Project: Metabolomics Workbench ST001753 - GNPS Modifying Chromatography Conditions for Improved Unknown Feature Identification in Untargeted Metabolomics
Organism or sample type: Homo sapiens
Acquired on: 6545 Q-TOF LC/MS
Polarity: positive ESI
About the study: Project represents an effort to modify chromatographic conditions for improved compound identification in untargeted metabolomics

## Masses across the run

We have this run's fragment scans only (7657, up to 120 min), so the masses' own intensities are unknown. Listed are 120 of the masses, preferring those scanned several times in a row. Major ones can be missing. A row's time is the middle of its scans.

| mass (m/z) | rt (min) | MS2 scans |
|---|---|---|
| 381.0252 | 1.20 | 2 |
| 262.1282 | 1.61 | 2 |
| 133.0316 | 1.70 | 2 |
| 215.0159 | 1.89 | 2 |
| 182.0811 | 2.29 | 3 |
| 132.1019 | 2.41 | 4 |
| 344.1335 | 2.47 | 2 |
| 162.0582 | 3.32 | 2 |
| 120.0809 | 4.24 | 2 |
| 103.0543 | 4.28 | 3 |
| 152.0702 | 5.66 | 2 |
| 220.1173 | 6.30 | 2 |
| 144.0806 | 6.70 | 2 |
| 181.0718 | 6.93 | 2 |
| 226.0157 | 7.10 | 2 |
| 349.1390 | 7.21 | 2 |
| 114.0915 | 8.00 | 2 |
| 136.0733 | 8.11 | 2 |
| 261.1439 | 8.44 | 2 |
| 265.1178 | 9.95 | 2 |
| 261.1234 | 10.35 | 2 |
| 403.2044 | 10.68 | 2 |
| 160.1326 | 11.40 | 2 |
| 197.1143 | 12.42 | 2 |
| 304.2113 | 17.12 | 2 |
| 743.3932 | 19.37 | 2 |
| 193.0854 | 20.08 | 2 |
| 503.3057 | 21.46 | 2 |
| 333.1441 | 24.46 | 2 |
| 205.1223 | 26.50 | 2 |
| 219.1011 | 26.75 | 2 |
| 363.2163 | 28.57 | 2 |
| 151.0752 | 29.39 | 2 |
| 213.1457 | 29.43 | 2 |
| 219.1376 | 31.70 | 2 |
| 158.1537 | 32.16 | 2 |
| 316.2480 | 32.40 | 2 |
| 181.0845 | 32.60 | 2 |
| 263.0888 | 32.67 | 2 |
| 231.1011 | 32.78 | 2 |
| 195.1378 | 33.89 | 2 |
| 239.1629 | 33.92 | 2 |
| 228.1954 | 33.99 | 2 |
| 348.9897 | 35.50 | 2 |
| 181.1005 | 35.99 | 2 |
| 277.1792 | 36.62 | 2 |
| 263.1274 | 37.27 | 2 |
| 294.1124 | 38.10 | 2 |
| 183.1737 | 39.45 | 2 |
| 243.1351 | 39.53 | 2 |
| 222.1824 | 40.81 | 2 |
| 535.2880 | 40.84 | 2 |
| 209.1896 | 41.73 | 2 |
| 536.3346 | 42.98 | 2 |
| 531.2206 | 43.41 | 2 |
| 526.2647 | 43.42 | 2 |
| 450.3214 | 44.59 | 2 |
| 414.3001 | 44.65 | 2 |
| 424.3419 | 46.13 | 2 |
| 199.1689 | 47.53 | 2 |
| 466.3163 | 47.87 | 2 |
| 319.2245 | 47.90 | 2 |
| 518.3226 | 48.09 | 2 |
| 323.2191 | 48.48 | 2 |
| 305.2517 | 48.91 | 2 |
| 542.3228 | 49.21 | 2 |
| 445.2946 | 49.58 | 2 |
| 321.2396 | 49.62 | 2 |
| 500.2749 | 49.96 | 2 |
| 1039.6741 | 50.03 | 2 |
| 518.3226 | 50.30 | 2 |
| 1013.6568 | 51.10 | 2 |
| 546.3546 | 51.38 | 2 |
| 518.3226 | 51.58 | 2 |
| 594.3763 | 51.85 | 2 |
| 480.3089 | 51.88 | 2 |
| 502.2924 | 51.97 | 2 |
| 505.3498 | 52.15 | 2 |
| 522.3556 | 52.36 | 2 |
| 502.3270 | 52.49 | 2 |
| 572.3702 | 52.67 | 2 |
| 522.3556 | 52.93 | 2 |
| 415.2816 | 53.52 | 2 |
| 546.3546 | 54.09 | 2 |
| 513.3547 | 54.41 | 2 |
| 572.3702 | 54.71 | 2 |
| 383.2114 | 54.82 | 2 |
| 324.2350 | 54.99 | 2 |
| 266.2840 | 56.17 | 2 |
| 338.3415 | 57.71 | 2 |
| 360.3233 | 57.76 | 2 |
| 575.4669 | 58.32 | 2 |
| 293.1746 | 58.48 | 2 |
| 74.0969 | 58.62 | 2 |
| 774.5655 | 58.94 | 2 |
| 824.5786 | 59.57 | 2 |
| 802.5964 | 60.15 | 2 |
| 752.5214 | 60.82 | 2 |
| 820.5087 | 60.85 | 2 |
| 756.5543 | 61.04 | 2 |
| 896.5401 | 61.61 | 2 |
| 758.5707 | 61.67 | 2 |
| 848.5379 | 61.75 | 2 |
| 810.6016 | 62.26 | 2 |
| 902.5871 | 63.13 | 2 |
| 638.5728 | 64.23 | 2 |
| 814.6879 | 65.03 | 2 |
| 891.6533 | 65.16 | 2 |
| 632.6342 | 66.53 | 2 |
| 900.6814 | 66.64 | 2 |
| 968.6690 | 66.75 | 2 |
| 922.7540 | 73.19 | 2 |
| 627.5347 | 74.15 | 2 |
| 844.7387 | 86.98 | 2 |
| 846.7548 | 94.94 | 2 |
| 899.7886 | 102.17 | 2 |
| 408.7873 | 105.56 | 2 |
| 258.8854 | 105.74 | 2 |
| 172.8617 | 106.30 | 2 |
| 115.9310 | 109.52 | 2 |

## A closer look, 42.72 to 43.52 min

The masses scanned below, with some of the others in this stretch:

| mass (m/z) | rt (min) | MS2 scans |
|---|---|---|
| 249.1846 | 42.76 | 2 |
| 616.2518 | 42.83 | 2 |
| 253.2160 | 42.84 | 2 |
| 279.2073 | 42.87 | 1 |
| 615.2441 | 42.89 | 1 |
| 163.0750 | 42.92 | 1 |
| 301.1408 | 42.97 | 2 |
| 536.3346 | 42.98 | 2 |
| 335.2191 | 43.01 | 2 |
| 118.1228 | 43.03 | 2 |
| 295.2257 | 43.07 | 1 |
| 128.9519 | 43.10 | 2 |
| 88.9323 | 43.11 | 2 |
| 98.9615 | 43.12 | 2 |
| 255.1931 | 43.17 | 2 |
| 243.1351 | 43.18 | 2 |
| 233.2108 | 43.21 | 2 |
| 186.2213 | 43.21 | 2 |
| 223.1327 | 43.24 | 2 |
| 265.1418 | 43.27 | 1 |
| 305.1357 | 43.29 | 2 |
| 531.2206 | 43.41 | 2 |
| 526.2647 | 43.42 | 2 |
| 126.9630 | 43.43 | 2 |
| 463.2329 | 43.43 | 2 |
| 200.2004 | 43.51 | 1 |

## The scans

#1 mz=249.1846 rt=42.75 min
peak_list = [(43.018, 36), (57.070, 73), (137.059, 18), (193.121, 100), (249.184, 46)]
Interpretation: [M+H]+ of C16H24O2, probably 3',5'-Bis(tert-butyl)-4'-hydroxyacetophenone, CC(=O)c1cc(C(C)(C)C)c(O)c(C(C)(C)C)c1. (p = 0.81).
Peak assignments:
43.018: C2H3O+
57.070: C4H9+ (piece *C(C)(C)C)
137.059: C8H9O2+
193.121: C12H17O2+ (piece *c1cc(C(C)=O)cc(C(C)(C)C)c1O)
249.184: C16H25O2+ precursor
Structure candidates for C16H24O2 [M+H]+, most likely first:
3',5'-Bis(tert-butyl)-4'-hydroxyacetophenone, CC(=O)c1cc(C(C)(C)C)c(O)c(C(C)(C)C)c1: 0.81
1-(2,3-ditert-butyl-4-hydroxyphenyl)ethanone, CC(=O)c1ccc(O)c(C(C)(C)C)c1C(C)(C)C: 0.03
none of these: 0.16

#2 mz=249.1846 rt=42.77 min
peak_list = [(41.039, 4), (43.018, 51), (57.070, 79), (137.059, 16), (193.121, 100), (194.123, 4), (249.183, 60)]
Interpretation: [M+H]+ of C16H24O2, probably 3',5'-Bis(tert-butyl)-4'-hydroxyacetophenone, CC(=O)c1cc(C(C)(C)C)c(O)c(C(C)(C)C)c1. (p = 0.81).
Peak assignments:
41.039: C3H5+
43.018: C2H3O+
57.070: C4H9+ (piece *C(C)(C)C)
137.059: C8H9O2+
193.121: C12H17O2+ (piece *c1cc(C(C)=O)cc(C(C)(C)C)c1O)
249.183: C16H25O2+ precursor
Structure candidates for C16H24O2 [M+H]+, most likely first:
3',5'-Bis(tert-butyl)-4'-hydroxyacetophenone, CC(=O)c1cc(C(C)(C)C)c(O)c(C(C)(C)C)c1: 0.81
1-(2,3-ditert-butyl-4-hydroxyphenyl)ethanone, CC(=O)c1ccc(O)c(C(C)(C)C)c1C(C)(C)C: 0.03
none of these: 0.16

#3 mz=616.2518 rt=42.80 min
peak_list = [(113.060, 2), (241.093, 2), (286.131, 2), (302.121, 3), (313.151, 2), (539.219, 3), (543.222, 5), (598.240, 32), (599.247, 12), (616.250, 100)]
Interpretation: Precursor loses H2O to 598.240. By mass alone: 113.060 C6H9O2+.

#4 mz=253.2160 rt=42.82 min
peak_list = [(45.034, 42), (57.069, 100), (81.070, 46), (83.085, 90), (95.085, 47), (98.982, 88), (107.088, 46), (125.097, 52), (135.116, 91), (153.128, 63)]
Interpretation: Composition C16H29O2+; not identified further. (p = 0.97).
Peak assignments:
45.034: C2H5O+
57.069: C4H9+
81.070: C6H9+
83.085: C6H11+
95.085: C7H11+
125.097: C8H13O+
135.116: C10H15+

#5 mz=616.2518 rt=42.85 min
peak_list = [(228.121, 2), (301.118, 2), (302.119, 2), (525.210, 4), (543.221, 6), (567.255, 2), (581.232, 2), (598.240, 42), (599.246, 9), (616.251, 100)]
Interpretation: Precursor loses H2O to 598.240. Formula candidates: C33H37F3NO7+ 0.48.

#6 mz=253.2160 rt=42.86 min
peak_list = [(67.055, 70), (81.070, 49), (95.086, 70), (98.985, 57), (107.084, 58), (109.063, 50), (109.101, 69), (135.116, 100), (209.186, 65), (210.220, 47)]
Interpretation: Composition C16H29O2+; not identified further.

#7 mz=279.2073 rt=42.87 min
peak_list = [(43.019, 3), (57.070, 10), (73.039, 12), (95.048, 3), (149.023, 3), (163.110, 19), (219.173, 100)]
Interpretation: Likely formula C16H26N2O2 ([M+H]+, ion C16H27N2O2+). (p = 0.77). Class: Benzene and substituted derivatives.
Peak assignments:
57.070: C4H9+
73.039: C2H5N2O+
219.173: C15H23O+
Structure candidates for C16H26N2O2 [M+H]+, most likely first:
CN(Cc1cc(C(C)(C)C)c(O)c(C(C)(C)C)c1)N=O (in silico): 0.14
(3,5-ditert-butyl-4-hydroxyphenyl)methylurea, CC(C)(C)c1cc(CNC(N)=O)cc(C(C)(C)C)c1O: 0.11
none of these: 0.75

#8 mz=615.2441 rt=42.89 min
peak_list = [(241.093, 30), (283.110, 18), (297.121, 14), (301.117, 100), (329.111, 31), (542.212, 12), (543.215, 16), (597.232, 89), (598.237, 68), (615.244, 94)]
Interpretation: Likely formula C33H34N4O8 ([M+H]+, ion C33H35N4O8+). (p = 0.86).
Peak assignments:
297.121: C14H19NO6+•
301.117: C16H17N2O4+
329.111: C17H17N2O5+
542.212: C30H30N4O6+•
597.232: C33H33N4O7+
615.244: C33H35N4O8+ precursor

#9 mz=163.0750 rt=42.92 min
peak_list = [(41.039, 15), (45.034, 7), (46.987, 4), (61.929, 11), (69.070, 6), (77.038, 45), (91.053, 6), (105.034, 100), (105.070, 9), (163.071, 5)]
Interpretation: Composition C10H11O2+; not identified further. (p = 1.00).
Peak assignments:
41.039: C3H5+
45.034: C2H5O+
77.038: C6H5+
105.034: C7H5O+
105.070: C8H9+
Structure candidates, most likely first:
Allyl benzoate, C=CCOC(=O)c1ccccc1 as [M+H]+: 0.32
Benzoylacetone, CC(=O)CC(=O)c1ccccc1 as [M+H]+: 0.07
cyclopropyl benzoate, O=C(OC1CC1)c1ccccc1 as [M+H]+: 0.04
3-hydroxypropyl benzoate, O=C(OCCCO)c1ccccc1 as [M+H-H2O]+: 0.03
2-hydroxypropyl benzoate, CC(O)COC(=O)c1ccccc1 as [M+H-H2O]+: 0.03
none of these: 0.51

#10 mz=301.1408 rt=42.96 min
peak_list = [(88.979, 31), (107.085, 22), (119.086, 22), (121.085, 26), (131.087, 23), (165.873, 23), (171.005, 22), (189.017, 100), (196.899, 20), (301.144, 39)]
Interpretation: Ion formula probably C16H22NaO4+.

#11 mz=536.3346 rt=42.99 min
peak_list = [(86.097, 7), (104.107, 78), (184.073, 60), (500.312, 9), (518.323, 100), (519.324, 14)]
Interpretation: Likely formula C26H50NO8P ([M+H]+, ion C26H51NO8P+). (p = 0.80). Class: Glycerophospholipids.
Peak assignments:
86.097: C5H12N+
104.107: C5H14NO+
184.073: C5H15NO4P+
500.312: C26H47NO6P+
518.323: C26H49NO7P+

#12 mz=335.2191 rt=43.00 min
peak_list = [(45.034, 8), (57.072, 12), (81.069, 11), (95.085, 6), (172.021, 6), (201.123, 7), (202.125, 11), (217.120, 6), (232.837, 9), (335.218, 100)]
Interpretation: Ion formula probably C18H32NaO4+.

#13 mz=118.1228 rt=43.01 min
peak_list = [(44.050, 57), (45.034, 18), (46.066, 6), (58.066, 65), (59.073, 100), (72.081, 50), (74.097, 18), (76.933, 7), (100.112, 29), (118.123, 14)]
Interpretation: [M+H]+ of C6H15NO, probably N,N-Diethylethanolamine, CCN(CC)CCO. (p = 0.80). Class: Organonitrogen compounds.
Peak assignments:
44.050: C2H6N+
45.034: C2H5O+
46.066: C2H8N+
58.066: C3H8N+
72.081: C4H10N+
74.097: C4H12N+
100.112: C6H14N+
118.123: C6H16NO+ precursor
Structure candidates for C6H15NO [M+H]+, most likely first:
N,N-Diethylethanolamine, CCN(CC)CCO: 0.80
none of these: 0.20

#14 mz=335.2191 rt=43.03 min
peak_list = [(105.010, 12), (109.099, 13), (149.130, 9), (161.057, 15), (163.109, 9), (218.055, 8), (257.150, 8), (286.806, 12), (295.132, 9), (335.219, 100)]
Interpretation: Ion formula probably C18H32NaO4+.

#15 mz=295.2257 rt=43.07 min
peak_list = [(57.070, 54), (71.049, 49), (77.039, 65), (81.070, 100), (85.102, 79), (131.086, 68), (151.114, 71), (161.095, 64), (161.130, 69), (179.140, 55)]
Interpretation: Ion formula probably C18H31O3+. Much of the strong signal is not assigned to this ion.

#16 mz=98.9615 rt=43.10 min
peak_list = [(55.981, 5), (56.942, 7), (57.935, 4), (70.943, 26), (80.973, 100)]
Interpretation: Likely inorganic or metal-containing ion. (p = 0.80)

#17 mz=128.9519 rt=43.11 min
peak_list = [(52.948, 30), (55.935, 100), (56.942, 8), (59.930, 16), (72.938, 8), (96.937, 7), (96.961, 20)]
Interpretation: Likely inorganic or metal-containing ion. (p = 0.80)

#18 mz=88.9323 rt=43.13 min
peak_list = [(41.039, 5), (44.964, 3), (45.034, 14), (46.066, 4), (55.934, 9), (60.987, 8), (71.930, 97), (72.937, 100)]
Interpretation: Likely inorganic or metal-containing ion. (p = 0.80)

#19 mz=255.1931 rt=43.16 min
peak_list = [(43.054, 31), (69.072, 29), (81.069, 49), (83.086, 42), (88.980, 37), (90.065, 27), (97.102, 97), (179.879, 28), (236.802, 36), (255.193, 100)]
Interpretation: Composition C13H28NaO3+; not identified further. This ion alone may not settle the call.

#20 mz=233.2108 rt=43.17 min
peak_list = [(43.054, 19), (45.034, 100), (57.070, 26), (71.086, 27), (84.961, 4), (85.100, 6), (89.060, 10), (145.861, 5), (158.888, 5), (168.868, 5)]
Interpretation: [M+H]+ of C13H28O3, probably 2-(2-nonoxyethoxy)ethanol, CCCCCCCCCOCCOCCO. (p = 0.70). Class: Organooxygen compounds.
Peak assignments:
43.054: C3H7+
45.034: C2H5O+
57.070: C4H9+ (piece *CCCC)
71.086: C5H11+ (piece *CCCCC)
85.100: C6H13+ (piece *CCCCCC)
Structure candidates for C13H28O3 [M+H]+, most likely first:
2-(2-nonoxyethoxy)ethanol, CCCCCCCCCOCCOCCO: 0.70
none of these: 0.30

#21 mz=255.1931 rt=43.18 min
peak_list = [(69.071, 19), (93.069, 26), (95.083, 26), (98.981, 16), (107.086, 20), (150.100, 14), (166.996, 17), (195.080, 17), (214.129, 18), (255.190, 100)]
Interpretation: Appears at about the same time as scan 20, and the two masses fit one molecule, C13H28O3, as [M+H]+ there and [M+Na]+ here. Without that clue: By mass alone: 93.069 C7H9+.

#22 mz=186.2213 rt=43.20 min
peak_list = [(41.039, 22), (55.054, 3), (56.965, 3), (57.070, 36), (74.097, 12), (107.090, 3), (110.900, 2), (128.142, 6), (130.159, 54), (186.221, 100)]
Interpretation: Composition C12H28N+; not identified further. (p = 1.00). Class: Organonitrogen compounds.
Peak assignments:
41.039: C3H5+
55.054: C4H7+
57.070: C4H9+
74.097: C4H12N+
130.159: C8H20N+
186.221: C12H28N+ precursor

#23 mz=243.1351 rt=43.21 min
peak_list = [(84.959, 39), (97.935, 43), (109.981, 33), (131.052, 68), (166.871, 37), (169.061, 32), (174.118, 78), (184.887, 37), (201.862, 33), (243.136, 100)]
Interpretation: Unassigned.

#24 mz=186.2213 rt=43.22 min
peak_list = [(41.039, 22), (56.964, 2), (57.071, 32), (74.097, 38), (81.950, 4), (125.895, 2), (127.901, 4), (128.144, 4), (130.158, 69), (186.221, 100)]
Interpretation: Composition C12H28N+; not identified further. (p = 1.00). Class: Organonitrogen compounds.
Peak assignments:
41.039: C3H5+
57.071: C4H9+
74.097: C4H12N+
128.144: C8H18N+
130.158: C8H20N+
186.221: C12H28N+ precursor

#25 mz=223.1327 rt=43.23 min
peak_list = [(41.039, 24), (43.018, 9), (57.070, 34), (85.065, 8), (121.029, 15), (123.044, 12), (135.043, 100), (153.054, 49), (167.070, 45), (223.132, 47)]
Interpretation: Composition C13H19O3+; not identified further. (p = 0.99).
Peak assignments:
41.039: C3H5+
43.018: C2H3O+
57.070: C4H9+
85.065: C5H9O+
121.029: C7H5O2+
123.044: C7H7O2+
135.043: C8H7O2+
153.054: C8H9O3+
167.070: C9H11O3+
223.132: C13H19O3+ precursor

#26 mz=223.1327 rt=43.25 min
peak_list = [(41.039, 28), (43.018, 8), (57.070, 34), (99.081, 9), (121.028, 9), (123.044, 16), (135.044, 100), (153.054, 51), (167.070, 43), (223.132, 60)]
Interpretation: Composition C13H19O3+; not identified further. (p = 0.99).
Peak assignments:
41.039: C3H5+
43.018: C2H3O+
57.070: C4H9+
99.081: C6H11O+
121.028: C7H5O2+
123.044: C7H7O2+
135.044: C8H7O2+
153.054: C8H9O3+
167.070: C9H11O3+
223.132: C13H19O3+ precursor

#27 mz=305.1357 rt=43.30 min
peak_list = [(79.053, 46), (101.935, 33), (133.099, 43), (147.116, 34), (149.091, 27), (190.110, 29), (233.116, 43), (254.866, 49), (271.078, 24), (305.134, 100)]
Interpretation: Ion formula probably C15H22NaO5+.

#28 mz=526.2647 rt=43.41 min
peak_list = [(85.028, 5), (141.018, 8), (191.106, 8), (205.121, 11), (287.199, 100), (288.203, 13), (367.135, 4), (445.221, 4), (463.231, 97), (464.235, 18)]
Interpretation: Likely formula C26H36O10 ([M+NH4]+, ion C26H40NO10+). (p = 0.92). Class: Prenol lipids.
Peak assignments:
85.028: C4H5O2+
141.018: C6H5O4+
191.106: C12H15O2+
287.199: C19H27O2+
463.231: C25H35O8+

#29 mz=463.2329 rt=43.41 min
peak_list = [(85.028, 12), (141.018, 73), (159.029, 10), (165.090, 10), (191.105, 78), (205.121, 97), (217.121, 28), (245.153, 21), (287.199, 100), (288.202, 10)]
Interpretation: Composition C25H35O8+; not identified further. (p = 0.98).
Peak assignments:
85.028: C4H5O2+
141.018: C6H5O4+
159.029: C6H7O5+
165.090: C10H13O2+
191.105: C12H15O2+
205.121: C13H17O2+
217.121: C14H17O2+
245.153: C16H21O2+
287.199: C19H27O2+

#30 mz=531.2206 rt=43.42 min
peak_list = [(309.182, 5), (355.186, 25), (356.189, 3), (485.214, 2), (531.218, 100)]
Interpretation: Elutes with scan 28, and together they fit one molecule, C26H36O10, as [M+NH4]+ there and [M+Na]+ here. The ion is then C26H36NaO10+.
Peak assignments:
309.182: C19H26NaO2+
355.186: C20H28NaO4+
485.214: C25H34NaO8+
531.218: C26H36NaO10+ precursor

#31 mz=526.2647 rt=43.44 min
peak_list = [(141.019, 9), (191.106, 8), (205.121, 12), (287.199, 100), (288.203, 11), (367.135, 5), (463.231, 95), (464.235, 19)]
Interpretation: Likely formula C26H36O10 ([M+NH4]+, ion C26H40NO10+). (p = 0.92). Class: Prenol lipids.
Peak assignments:
191.106: C12H15O2+
205.121: C13H17O2+
287.199: C19H27O2+
463.231: C25H35O8+

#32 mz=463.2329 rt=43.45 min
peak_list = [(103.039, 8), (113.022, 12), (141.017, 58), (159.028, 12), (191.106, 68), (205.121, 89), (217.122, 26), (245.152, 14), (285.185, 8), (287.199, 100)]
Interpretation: Composition C25H35O8+; not identified further. (p = 0.98).
Peak assignments:
103.039: C4H7O3+
113.022: C5H5O3+
141.017: C6H5O4+
159.028: C6H7O5+
191.106: C12H15O2+
205.121: C13H17O2+
217.122: C14H17O2+
285.185: C19H25O2+
287.199: C19H27O2+

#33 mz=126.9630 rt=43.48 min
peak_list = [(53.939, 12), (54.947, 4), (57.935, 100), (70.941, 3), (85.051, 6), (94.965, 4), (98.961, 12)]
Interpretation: Likely inorganic or metal-containing ion. (p = 0.80)

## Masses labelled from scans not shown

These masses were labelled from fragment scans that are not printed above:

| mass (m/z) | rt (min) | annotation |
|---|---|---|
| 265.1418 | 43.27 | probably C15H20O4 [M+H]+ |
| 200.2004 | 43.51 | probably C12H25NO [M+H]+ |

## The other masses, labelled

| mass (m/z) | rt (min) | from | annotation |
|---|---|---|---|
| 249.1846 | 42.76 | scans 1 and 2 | likely 3',5'-Bis(tert-butyl)-4'-hydroxyacetophenone, C16H24O2 [M+H]+, usually a lab contaminant |
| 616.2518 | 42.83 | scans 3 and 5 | unknown |
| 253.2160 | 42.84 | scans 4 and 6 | C16H29O2+ |
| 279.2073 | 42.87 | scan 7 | probably C16H26N2O2 [M+H]+ |
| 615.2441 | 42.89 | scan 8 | probably C33H34N4O8 [M+H]+ |
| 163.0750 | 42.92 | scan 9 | C10H11O2+ |
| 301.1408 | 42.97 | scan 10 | tentatively C16H22NaO4+ |
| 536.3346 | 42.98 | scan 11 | probably C26H50NO8P [M+H]+ |
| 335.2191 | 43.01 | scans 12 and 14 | tentatively C18H32NaO4+ |
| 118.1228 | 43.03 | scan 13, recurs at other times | likely N,N-Diethylethanolamine, C6H15NO [M+H]+, usually a lab contaminant (perhaps background, or a peak's tail) |
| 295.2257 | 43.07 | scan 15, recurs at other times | tentatively C18H31O3+ (the spectrum may be mixed) (perhaps background, or a peak's tail) |
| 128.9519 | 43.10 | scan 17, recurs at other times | probably an inorganic or metal-containing ion (perhaps background, or a peak's tail) |
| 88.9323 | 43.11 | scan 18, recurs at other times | probably an inorganic or metal-containing ion (perhaps background, or a peak's tail) |
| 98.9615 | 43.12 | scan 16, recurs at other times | probably an inorganic or metal-containing ion (perhaps background, or a peak's tail) |
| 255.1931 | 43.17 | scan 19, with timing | probably [M+Na]+ of the molecule that gives 233.2108 (likely 2-(2-nonoxyethoxy)ethanol), usually a lab contaminant |
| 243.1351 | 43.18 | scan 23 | unknown |
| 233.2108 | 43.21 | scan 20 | likely 2-(2-nonoxyethoxy)ethanol, C13H28O3 [M+H]+, usually a lab contaminant |
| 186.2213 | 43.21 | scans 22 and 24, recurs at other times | C12H28N+ (perhaps background, or a peak's tail) |
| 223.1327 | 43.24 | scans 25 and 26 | C13H19O3+ |
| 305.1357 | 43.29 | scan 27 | tentatively C15H22NaO5+ |
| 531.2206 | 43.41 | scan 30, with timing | probably [M+Na]+ of the molecule that gives 526.2647 (C26H36O10) |
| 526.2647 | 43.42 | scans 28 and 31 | probably C26H36O10 [M+NH4]+ |
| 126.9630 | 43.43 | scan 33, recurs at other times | probably an inorganic or metal-containing ion (perhaps background, or a peak's tail) |
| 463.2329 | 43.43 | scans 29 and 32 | C25H35O8+ |

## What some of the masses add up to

- At 43.21 min, 2 masses probably come from one molecule, likely 2-(2-nonoxyethoxy)ethanol (C13H28O3), usually a lab contaminant: 233.2108 [M+H]+ and 255.1931 [M+Na]+.
- At 43.42 min, 2 masses probably come from one molecule, C26H36O10: 526.2647 [M+NH4]+ and 531.2206 [M+Na]+.